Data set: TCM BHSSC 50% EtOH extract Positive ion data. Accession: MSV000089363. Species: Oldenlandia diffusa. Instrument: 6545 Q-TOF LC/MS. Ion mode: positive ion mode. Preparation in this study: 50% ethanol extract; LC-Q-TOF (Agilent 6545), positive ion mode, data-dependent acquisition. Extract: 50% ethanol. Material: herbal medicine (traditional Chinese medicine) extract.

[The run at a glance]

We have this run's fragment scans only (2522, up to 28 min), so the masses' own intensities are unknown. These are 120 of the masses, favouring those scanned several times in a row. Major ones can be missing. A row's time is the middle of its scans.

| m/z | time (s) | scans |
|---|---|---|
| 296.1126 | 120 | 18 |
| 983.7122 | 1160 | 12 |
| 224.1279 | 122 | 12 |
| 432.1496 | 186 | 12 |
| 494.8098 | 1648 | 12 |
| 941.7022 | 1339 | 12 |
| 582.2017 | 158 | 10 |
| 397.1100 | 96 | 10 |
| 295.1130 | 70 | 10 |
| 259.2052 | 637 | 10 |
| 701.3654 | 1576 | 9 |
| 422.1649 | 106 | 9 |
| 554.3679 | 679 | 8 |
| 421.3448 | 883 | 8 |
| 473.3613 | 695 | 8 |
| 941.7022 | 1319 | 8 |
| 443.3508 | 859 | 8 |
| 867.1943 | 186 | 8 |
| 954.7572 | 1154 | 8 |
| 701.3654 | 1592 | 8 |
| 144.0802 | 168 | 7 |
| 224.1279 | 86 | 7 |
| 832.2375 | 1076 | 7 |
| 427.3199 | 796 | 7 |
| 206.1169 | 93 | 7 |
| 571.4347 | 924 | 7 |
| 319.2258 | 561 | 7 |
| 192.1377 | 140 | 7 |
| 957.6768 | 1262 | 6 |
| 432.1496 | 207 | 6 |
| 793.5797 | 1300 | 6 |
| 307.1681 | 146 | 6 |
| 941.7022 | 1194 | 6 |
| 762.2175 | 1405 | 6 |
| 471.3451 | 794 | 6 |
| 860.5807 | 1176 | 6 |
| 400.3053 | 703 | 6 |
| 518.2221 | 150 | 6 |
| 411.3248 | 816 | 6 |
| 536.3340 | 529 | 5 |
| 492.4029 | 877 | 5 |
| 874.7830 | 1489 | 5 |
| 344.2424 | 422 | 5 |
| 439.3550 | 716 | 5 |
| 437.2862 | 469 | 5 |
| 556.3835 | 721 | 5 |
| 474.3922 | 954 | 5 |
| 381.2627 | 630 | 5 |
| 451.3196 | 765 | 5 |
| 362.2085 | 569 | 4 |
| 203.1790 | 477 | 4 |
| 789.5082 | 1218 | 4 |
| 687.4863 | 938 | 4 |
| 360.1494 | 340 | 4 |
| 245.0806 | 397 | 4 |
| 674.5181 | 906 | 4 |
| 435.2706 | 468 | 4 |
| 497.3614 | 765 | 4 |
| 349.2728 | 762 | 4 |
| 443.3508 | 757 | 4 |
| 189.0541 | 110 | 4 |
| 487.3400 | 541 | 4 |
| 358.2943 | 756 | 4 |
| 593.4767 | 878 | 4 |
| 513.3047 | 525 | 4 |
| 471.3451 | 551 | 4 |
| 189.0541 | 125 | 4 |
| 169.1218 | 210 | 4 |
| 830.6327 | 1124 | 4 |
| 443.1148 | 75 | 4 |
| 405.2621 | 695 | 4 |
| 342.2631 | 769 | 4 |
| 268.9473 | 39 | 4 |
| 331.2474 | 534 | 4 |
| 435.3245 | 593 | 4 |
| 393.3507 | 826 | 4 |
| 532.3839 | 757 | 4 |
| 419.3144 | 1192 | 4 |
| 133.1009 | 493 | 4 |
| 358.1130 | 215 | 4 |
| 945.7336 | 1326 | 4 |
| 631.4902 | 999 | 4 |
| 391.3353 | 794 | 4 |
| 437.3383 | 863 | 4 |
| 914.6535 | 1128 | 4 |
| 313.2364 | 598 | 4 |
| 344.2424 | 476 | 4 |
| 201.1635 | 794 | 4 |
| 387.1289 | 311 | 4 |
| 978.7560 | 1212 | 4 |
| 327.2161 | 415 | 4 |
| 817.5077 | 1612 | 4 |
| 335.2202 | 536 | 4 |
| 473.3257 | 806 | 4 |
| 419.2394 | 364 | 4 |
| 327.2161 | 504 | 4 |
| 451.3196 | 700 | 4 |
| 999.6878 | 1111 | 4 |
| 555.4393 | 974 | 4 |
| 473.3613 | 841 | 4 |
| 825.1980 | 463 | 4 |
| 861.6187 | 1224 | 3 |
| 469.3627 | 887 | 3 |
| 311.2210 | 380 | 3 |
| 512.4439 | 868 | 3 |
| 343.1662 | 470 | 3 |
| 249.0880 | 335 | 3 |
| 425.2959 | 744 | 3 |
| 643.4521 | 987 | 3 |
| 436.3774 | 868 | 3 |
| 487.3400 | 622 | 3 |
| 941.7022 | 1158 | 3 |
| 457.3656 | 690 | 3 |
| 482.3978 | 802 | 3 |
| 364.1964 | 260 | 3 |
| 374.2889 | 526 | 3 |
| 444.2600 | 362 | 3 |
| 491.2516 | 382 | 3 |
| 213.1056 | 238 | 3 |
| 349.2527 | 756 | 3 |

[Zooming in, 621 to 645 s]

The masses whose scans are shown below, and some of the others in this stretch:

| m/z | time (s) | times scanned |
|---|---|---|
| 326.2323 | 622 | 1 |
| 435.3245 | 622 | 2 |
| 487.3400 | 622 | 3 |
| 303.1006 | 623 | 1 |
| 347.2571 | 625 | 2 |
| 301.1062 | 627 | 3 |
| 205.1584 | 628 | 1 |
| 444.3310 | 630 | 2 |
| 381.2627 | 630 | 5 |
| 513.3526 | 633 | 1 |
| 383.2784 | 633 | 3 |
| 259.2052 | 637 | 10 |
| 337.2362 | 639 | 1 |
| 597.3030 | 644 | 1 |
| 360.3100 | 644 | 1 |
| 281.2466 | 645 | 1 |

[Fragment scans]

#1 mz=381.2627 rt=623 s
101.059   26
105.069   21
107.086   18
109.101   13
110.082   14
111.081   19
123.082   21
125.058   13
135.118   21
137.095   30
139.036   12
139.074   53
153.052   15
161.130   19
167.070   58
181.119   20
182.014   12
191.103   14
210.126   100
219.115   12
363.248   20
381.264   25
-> Tentative composition C22H37O5+. Estimated probability 0.79.
Annotated peaks:
  381.264 = C22H37O5+ precursor
  363.248 = C22H35O4+ (H2O lost)
  167.070 = C9H11O3+
  139.074 = C8H11O2+
  137.095 = C9H13O+
  111.081 = C7H11O+
  109.101 = C8H13+
  107.086 = C8H11+
  105.069 = C8H9+
  101.059 = C5H9O2+

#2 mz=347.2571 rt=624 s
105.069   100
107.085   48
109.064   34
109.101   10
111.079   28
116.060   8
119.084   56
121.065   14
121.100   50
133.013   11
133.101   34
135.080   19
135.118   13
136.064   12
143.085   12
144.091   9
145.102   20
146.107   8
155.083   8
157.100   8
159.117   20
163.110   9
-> The ion is C22H35O3+. Estimated probability 0.99.
Annotated peaks:
  163.110 = C11H15O+
  159.117 = C12H15+
  157.100 = C12H13+
  145.102 = C11H13+
  143.085 = C11H11+
  135.080 = C9H11O+
  121.065 = C8H9O+
  119.084 = C9H11+
  111.079 = C7H11O+
  109.101 = C8H13+
  109.064 = C7H9O+
  107.085 = C8H11+
  105.069 = C8H9+

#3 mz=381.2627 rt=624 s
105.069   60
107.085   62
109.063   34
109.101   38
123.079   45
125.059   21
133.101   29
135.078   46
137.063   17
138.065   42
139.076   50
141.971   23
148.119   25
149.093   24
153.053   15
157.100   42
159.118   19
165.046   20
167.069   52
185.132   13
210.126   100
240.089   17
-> C22H37O5+; most likely C22H36O5 as [M+H]+. No structure assigned. Estimated probability 0.73.
Annotated peaks:
  185.132 = C14H17+
  167.069 = C9H11O3+
  159.118 = C12H15+
  157.100 = C12H13+
  153.053 = C8H9O3+
  139.076 = C8H11O2+
  125.059 = C7H9O2+
  123.079 = C8H11O+
  109.101 = C8H13+
  107.085 = C8H11+
  105.069 = C8H9+

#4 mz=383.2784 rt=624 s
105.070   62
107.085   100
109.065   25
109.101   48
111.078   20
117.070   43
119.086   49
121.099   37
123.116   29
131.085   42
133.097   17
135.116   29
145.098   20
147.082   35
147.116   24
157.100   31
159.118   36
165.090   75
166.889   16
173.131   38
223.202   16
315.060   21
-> Tentative composition C22H39O5+. Estimated probability 0.85.
Annotated peaks:
  173.131 = C13H17+
  165.090 = C10H13O2+
  157.100 = C12H13+
  147.116 = C11H15+
  135.116 = C10H15+
  131.085 = C10H11+
  123.116 = C9H15+
  119.086 = C9H11+
  117.070 = C9H9+
  109.101 = C8H13+
  109.065 = C7H9O+
  107.085 = C8H11+
  105.070 = C8H9+

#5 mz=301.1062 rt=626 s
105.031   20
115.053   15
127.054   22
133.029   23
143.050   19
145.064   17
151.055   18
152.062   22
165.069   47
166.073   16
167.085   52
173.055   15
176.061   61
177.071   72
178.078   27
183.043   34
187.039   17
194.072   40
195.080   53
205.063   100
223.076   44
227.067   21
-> C17H17O5+; most likely C17H16O5 as [M+H]+. No structure assigned. Estimated probability 0.87.
Annotated peaks:
  223.076 = C15H11O2+ (C2H6O3 lost)
  205.063 = C15H9O+
  195.080 = C14H11O+
  187.039 = C11H7O3+
  183.043 = C12H7O2+
  167.085 = C13H11+
  165.069 = C13H9+
  151.055 = C12H7+
  145.064 = C10H9O+
  133.029 = C8H5O2+
  127.054 = C10H7+
  115.053 = C9H7+
Ranked candidates for C17H16O5 [M+H]+:
  10% COC(=O)C12OC1(CC=C(C)C)C(=O)c1ccccc1C2=O
  6% COC(=O)C1=C2C=CC(C)(C)OC2(O)c2ccccc2C1=O
  84% none of these

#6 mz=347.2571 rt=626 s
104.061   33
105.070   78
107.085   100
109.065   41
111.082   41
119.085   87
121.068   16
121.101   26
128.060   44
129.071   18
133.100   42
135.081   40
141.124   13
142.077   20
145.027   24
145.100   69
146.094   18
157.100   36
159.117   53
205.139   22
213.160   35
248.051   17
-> The ion is C22H35O3+. Estimated probability 0.98.
Annotated peaks:
  159.117 = C12H15+
  157.100 = C12H13+
  145.100 = C11H13+
  145.027 = C9H5O2+
  135.081 = C9H11O+
  119.085 = C9H11+
  109.065 = C7H9O+
  107.085 = C8H11+
  105.070 = C8H9+

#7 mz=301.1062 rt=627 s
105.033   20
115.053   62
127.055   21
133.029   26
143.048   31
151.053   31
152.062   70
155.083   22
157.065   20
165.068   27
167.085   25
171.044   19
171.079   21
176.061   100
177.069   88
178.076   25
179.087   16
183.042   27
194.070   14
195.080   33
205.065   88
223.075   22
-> C17H17O5+; most likely C17H16O5 as [M+H]+. No structure assigned. Estimated probability 0.87.
Annotated peaks:
  223.075 = C15H11O2+ (C2H6O3 lost)
  205.065 = C15H9O+
  195.080 = C14H11O+
  183.042 = C12H7O2+
  177.069 = C14H9+
  171.079 = C12H11O+
  171.044 = C11H7O2+
  167.085 = C13H11+
  165.068 = C13H9+
  157.065 = C11H9O+
  151.053 = C12H7+
  143.048 = C10H7O+
  133.029 = C8H5O2+
  115.053 = C9H7+
  105.033 = C7H5O+
Ranked candidates for C17H16O5 [M+H]+:
  10% COC(=O)C12OC1(CC=C(C)C)C(=O)c1ccccc1C2=O
  6% COC(=O)C1=C2C=CC(C)(C)OC2(O)c2ccccc2C1=O
  84% none of these

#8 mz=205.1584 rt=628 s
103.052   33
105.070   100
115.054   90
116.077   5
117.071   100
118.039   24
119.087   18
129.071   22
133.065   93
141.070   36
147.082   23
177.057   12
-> C14H21O+; most likely C14H20O as [M+H]+. No structure assigned.

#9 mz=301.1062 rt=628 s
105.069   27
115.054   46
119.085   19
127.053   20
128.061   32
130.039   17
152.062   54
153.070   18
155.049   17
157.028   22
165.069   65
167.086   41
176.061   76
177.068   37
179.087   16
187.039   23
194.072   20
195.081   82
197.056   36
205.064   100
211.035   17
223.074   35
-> C17H17O5+; most likely C17H16O5 as [M+H]+. No structure assigned. Estimated probability 0.92.
Annotated peaks:
  223.074 = C15H11O2+ (C2H6O3 lost)
  205.064 = C15H9O+
  195.081 = C14H11O+
  187.039 = C11H7O3+
  177.068 = C14H9+
  167.086 = C13H11+
  165.069 = C13H9+
  155.049 = C11H7O+
  153.070 = C12H9+
  127.053 = C10H7+
  119.085 = C9H11+
  115.054 = C9H7+
  105.069 = C8H9+
Ranked candidates for C17H16O5 [M+H]+:
  15% COC(=O)C12OC1(CC=C(C)C)C(=O)c1ccccc1C2=O
  6% CC(=O)OC1CC2=C(OC1(C)C)c1ccccc1C(=O)C2=O
  3% COC(=O)C1=C2C=CC(C)(C)OC2(O)c2ccccc2C1=O
  76% none of these

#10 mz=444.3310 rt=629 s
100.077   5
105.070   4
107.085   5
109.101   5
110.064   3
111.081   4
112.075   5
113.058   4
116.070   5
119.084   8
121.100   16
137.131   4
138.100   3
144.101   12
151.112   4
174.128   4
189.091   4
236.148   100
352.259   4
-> Fragments are those of a lyso-DGTS or lyso-DGTA betaine lipid. Mass fits LDGTS 14:1, C24H45NO6, as [M+H]+. Double-bond position and branching are not determined.
Annotated peaks:
  236.148 = C10H22NO5+
  174.128 = C12H16N+
  144.101 = C7H14NO2+
  137.131 = C10H17+
  119.084 = C9H11+
  116.070 = C5H10NO2+
  113.058 = C6H9O2+
  112.075 = C6H10NO+
  111.081 = C7H11O+
  109.101 = C8H13+
  107.085 = C8H11+
  105.070 = C8H9+

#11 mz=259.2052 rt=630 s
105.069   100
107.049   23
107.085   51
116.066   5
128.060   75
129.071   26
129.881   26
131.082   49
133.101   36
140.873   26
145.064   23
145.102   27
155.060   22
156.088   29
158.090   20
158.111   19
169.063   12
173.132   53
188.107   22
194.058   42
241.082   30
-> Tentative composition C18H27O+. Much of the strong signal is not assigned to this ion.

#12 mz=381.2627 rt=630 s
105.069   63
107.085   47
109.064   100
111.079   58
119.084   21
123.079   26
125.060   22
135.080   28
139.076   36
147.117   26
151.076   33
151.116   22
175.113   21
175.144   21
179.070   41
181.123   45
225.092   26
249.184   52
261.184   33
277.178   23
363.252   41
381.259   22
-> The ion is C22H37O5+. Estimated probability 0.93.
Annotated peaks:
  381.259 = C22H37O5+ precursor
  363.252 = C22H35O4+ (H2O lost)
  277.178 = C17H25O3+
  261.184 = C17H25O2+
  249.184 = C16H25O2+
  181.123 = C11H17O2+
  179.070 = C10H11O3+
  151.076 = C9H11O2+
  147.117 = C11H15+
  135.080 = C9H11O+
  125.060 = C7H9O2+
  123.079 = C8H11O+
  119.084 = C9H11+
  111.079 = C7H11O+
  109.064 = C7H9O+
  107.085 = C8H11+
  105.069 = C8H9+

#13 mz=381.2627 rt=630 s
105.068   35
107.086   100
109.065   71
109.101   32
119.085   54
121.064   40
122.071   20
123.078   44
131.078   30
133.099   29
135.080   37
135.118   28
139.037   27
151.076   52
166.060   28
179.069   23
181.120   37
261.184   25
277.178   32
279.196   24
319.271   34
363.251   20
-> Tentative composition C22H37O5+. Estimated probability 0.88.
Annotated peaks:
  363.251 = C22H35O4+ (H2O lost)
  279.196 = C17H27O3+
  277.178 = C17H25O3+
  261.184 = C17H25O2+
  181.120 = C11H17O2+
  179.069 = C10H11O3+
  135.080 = C9H11O+
  121.064 = C8H9O+
  119.085 = C9H11+
  109.101 = C8H13+
  109.065 = C7H9O+
  107.086 = C8H11+
  105.068 = C8H9+

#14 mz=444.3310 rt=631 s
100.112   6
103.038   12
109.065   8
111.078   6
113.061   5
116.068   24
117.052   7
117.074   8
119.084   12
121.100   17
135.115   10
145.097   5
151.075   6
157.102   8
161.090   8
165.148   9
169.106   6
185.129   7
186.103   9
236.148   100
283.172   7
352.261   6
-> Tentative composition C24H46NO6+. Estimated probability 0.59.
Annotated peaks:
  236.148 = C10H22NO5+
  157.102 = C12H13+
  151.075 = C9H11O2+
  135.115 = C10H15+
  119.084 = C9H11+
  109.065 = C7H9O+
  103.038 = C4H7O3+

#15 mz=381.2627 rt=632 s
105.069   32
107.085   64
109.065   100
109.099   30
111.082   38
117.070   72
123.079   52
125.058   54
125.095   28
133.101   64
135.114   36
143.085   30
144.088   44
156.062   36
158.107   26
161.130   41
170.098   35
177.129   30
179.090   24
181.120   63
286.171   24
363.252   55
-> The ion is C22H37O5+. Estimated probability 0.96.
Annotated peaks:
  363.252 = C22H35O4+ (H2O lost)
  179.090 = C7H15O5+
  143.085 = C11H11+
  125.095 = C8H13O+
  125.058 = C7H9O2+
  123.079 = C8H11O+
  117.070 = C9H9+
  109.065 = C7H9O+
  107.085 = C8H11+
  105.069 = C8H9+
Ranked candidates:
  6% CCCC1OC(=O)C(C)C(=O)C(C)C(O)C(C)CC(C)C(=O)C(C)C(O)C1C as [M+H-H2O]+
  4% CCC1OC(=O)C(C)C(O)C(C)C(C)C(C)(O)CC(C)C(=O)C(C)C(O)C1(C)O as [M+H-2H2O]+
  90% none of these

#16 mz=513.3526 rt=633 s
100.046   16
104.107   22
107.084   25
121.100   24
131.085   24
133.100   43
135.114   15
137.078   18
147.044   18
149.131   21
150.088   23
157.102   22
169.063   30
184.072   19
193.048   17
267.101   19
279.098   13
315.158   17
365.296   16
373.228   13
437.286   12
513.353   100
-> By mass alone: 157.102 C12H13+, 131.085 C10H11+, 104.107 C5H14NO+. Commonly read as 104.107 (choline), though other structures fit. No formula scored well. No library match.

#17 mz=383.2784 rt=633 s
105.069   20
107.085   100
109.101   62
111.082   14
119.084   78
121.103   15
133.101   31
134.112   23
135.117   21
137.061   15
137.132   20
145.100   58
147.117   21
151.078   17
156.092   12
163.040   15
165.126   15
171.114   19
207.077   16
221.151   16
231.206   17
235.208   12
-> C22H39O5+; most likely C22H38O5 as [M+H]+. No structure assigned. Estimated probability 0.81.
Annotated peaks:
  221.151 = C14H21O2+
  165.126 = C11H17O+
  163.040 = C9H7O3+
  147.117 = C11H15+
  145.100 = C11H13+
  137.132 = C10H17+
  135.117 = C10H15+
  119.084 = C9H11+
  109.101 = C8H13+
  107.085 = C8H11+
  105.069 = C8H9+
Ranked candidates for C22H38O5 [M+H]+:
  8% CCCC1OC(=O)C(C)=CC(C)C(O)C(C)CC(C)C(=O)C(C)C(O)C1C
  4% misoprostol, CCCCC(C)(O)CC=CC1C(O)CC(=O)C1CCCCCCC(=O)OC
  88% none of these

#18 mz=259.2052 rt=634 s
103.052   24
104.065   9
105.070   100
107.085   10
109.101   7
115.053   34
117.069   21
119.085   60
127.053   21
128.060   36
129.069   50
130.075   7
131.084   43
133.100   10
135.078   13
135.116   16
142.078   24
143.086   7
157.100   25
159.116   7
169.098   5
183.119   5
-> The ion is C18H27O+. Estimated probability 1.00. Class: Prenol lipids.
Annotated peaks:
  159.116 = C12H15+
  157.100 = C12H13+
  143.086 = C11H11+
  135.116 = C10H15+
  131.084 = C10H11+
  129.069 = C10H9+
  127.053 = C10H7+
  119.085 = C9H11+
  117.069 = C9H9+
  115.053 = C9H7+
  109.101 = C8H13+
  107.085 = C8H11+
  105.070 = C8H9+

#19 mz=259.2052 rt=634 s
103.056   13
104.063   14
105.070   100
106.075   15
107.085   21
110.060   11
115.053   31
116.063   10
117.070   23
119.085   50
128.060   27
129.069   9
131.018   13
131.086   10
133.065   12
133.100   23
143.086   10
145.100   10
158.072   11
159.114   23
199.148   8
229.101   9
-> The ion is C18H27O+. Estimated probability 1.00. Class: Prenol lipids.
Annotated peaks:
  199.148 = C15H19+ (C3H8O lost)
  145.100 = C11H13+
  143.086 = C11H11+
  133.065 = C9H9O+
  131.086 = C10H11+
  129.069 = C10H9+
  119.085 = C9H11+
  117.070 = C9H9+
  115.053 = C9H7+
  107.085 = C8H11+
  105.070 = C8H9+

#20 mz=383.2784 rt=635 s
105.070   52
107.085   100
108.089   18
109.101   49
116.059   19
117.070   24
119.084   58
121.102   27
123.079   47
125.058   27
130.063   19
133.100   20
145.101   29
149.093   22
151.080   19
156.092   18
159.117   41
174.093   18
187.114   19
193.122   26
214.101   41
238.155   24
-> Tentative composition C22H39O5+. Estimated probability 0.85.
Annotated peaks:
  193.122 = C12H17O2+
  159.117 = C12H15+
  145.101 = C11H13+
  125.058 = C7H9O2+
  123.079 = C8H11O+
  119.084 = C9H11+
  117.070 = C9H9+
  109.101 = C8H13+
  107.085 = C8H11+
  105.070 = C8H9+

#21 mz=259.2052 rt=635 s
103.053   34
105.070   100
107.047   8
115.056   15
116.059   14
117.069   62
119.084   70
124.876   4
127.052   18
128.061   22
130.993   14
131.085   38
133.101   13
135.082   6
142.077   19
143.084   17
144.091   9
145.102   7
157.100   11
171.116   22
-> The ion is C18H27O+. Estimated probability 1.00. Class: Prenol lipids.
Annotated peaks:
  171.116 = C13H15+ (C5H12O lost)
  157.100 = C12H13+
  145.102 = C11H13+
  143.084 = C11H11+
  131.085 = C10H11+
  127.052 = C10H7+
  119.084 = C9H11+
  117.069 = C9H9+
  105.070 = C8H9+
  103.053 = C8H7+

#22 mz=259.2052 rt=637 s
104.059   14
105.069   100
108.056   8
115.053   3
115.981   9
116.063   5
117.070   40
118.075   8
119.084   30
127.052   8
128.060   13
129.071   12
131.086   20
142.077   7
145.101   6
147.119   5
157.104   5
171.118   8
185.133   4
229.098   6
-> The ion is C18H27O+. Estimated probability 1.00. Class: Prenol lipids.
Annotated peaks:
  145.101 = C11H13+
  131.086 = C10H11+
  119.084 = C9H11+
  117.070 = C9H9+
  105.069 = C8H9+

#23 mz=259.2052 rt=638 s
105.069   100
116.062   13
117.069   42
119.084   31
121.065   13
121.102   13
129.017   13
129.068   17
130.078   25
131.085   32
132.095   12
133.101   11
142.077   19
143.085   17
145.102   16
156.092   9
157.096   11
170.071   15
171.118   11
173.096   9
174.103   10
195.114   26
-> The ion is C18H27O+. Estimated probability 1.00.
Annotated peaks:
  173.096 = C12H13O+ (C6H14 lost)
  145.102 = C11H13+
  143.085 = C11H11+
  131.085 = C10H11+
  121.065 = C8H9O+
  119.084 = C9H11+
  117.069 = C9H9+
  105.069 = C8H9+

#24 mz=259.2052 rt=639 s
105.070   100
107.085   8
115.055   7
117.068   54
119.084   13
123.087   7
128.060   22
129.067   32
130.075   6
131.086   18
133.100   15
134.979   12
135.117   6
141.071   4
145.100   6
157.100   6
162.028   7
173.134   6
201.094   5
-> The ion is C18H27O+. Estimated probability 1.00.
Annotated peaks:
  157.100 = C12H13+
  145.100 = C11H13+
  135.117 = C10H15+
  131.086 = C10H11+
  119.084 = C9H11+
  117.068 = C9H9+
  107.085 = C8H11+
  105.070 = C8H9+

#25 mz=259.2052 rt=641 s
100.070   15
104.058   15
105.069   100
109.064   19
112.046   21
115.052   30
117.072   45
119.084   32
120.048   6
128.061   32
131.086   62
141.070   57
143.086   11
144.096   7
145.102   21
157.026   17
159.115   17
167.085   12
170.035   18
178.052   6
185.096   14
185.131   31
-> The ion is C18H27O+. Estimated probability 0.99.
Annotated peaks:
  185.131 = C14H17+ (C4H10O lost)
  159.115 = C12H15+
  145.102 = C11H13+
  143.086 = C11H11+
  141.070 = C11H9+
  131.086 = C10H11+
  119.084 = C9H11+
  109.064 = C7H9O+
  105.069 = C8H9+
Ranked candidates for C18H28O2 [M+H-H2O]+:
  24% 19 norandrosterone, CC12CCC3C4CCC(O)CC4CCC3C1CCC2=O
  76% none of these

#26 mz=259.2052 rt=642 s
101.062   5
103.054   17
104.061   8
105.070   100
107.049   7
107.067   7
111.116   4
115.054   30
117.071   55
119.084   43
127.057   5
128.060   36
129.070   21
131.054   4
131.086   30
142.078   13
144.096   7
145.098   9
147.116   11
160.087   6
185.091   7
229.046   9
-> The ion is C18H27O+. Estimated probability 1.00. Class: Prenol lipids.
Annotated peaks:
  147.116 = C11H15+
  131.086 = C10H11+
  129.070 = C10H9+
  119.084 = C9H11+
  117.071 = C9H9+
  115.054 = C9H7+
  107.049 = C7H7O+
  105.070 = C8H9+
  103.054 = C8H7+

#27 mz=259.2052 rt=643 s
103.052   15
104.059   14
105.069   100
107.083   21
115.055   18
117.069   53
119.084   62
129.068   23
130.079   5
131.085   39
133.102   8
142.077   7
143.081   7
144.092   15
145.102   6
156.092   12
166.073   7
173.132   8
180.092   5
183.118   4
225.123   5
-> The ion is C18H27O+. Estimated probability 1.00.
Annotated peaks:
  173.132 = C13H17+ (C5H10O lost)
  145.102 = C11H13+
  131.085 = C10H11+
  119.084 = C9H11+
  117.069 = C9H9+
  115.055 = C9H7+
  105.069 = C8H9+

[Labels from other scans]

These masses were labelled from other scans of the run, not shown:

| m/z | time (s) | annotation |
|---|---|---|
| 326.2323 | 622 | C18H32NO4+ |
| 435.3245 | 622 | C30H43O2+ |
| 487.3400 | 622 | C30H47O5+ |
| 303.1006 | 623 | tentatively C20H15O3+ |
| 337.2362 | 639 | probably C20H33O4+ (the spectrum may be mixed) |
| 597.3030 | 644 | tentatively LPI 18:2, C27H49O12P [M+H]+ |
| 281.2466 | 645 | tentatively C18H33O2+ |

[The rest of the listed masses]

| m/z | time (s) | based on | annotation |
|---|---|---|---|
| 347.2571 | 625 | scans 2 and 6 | C22H35O3+ |
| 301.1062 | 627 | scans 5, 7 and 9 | probably C17H16O5 [M+H]+ |
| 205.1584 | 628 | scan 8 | probably C14H20O [M+H]+ |
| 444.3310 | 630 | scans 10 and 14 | LDGTS 14:1, C24H45NO6 [M+H]+ |
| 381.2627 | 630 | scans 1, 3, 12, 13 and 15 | probably C22H36O5 [M+H]+ |
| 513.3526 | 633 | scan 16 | not assigned |
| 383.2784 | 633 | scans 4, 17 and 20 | probably C22H38O5 [M+H]+ |
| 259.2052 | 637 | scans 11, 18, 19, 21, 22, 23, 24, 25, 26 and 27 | tentatively C18H27O+ (the spectrum may be mixed) |
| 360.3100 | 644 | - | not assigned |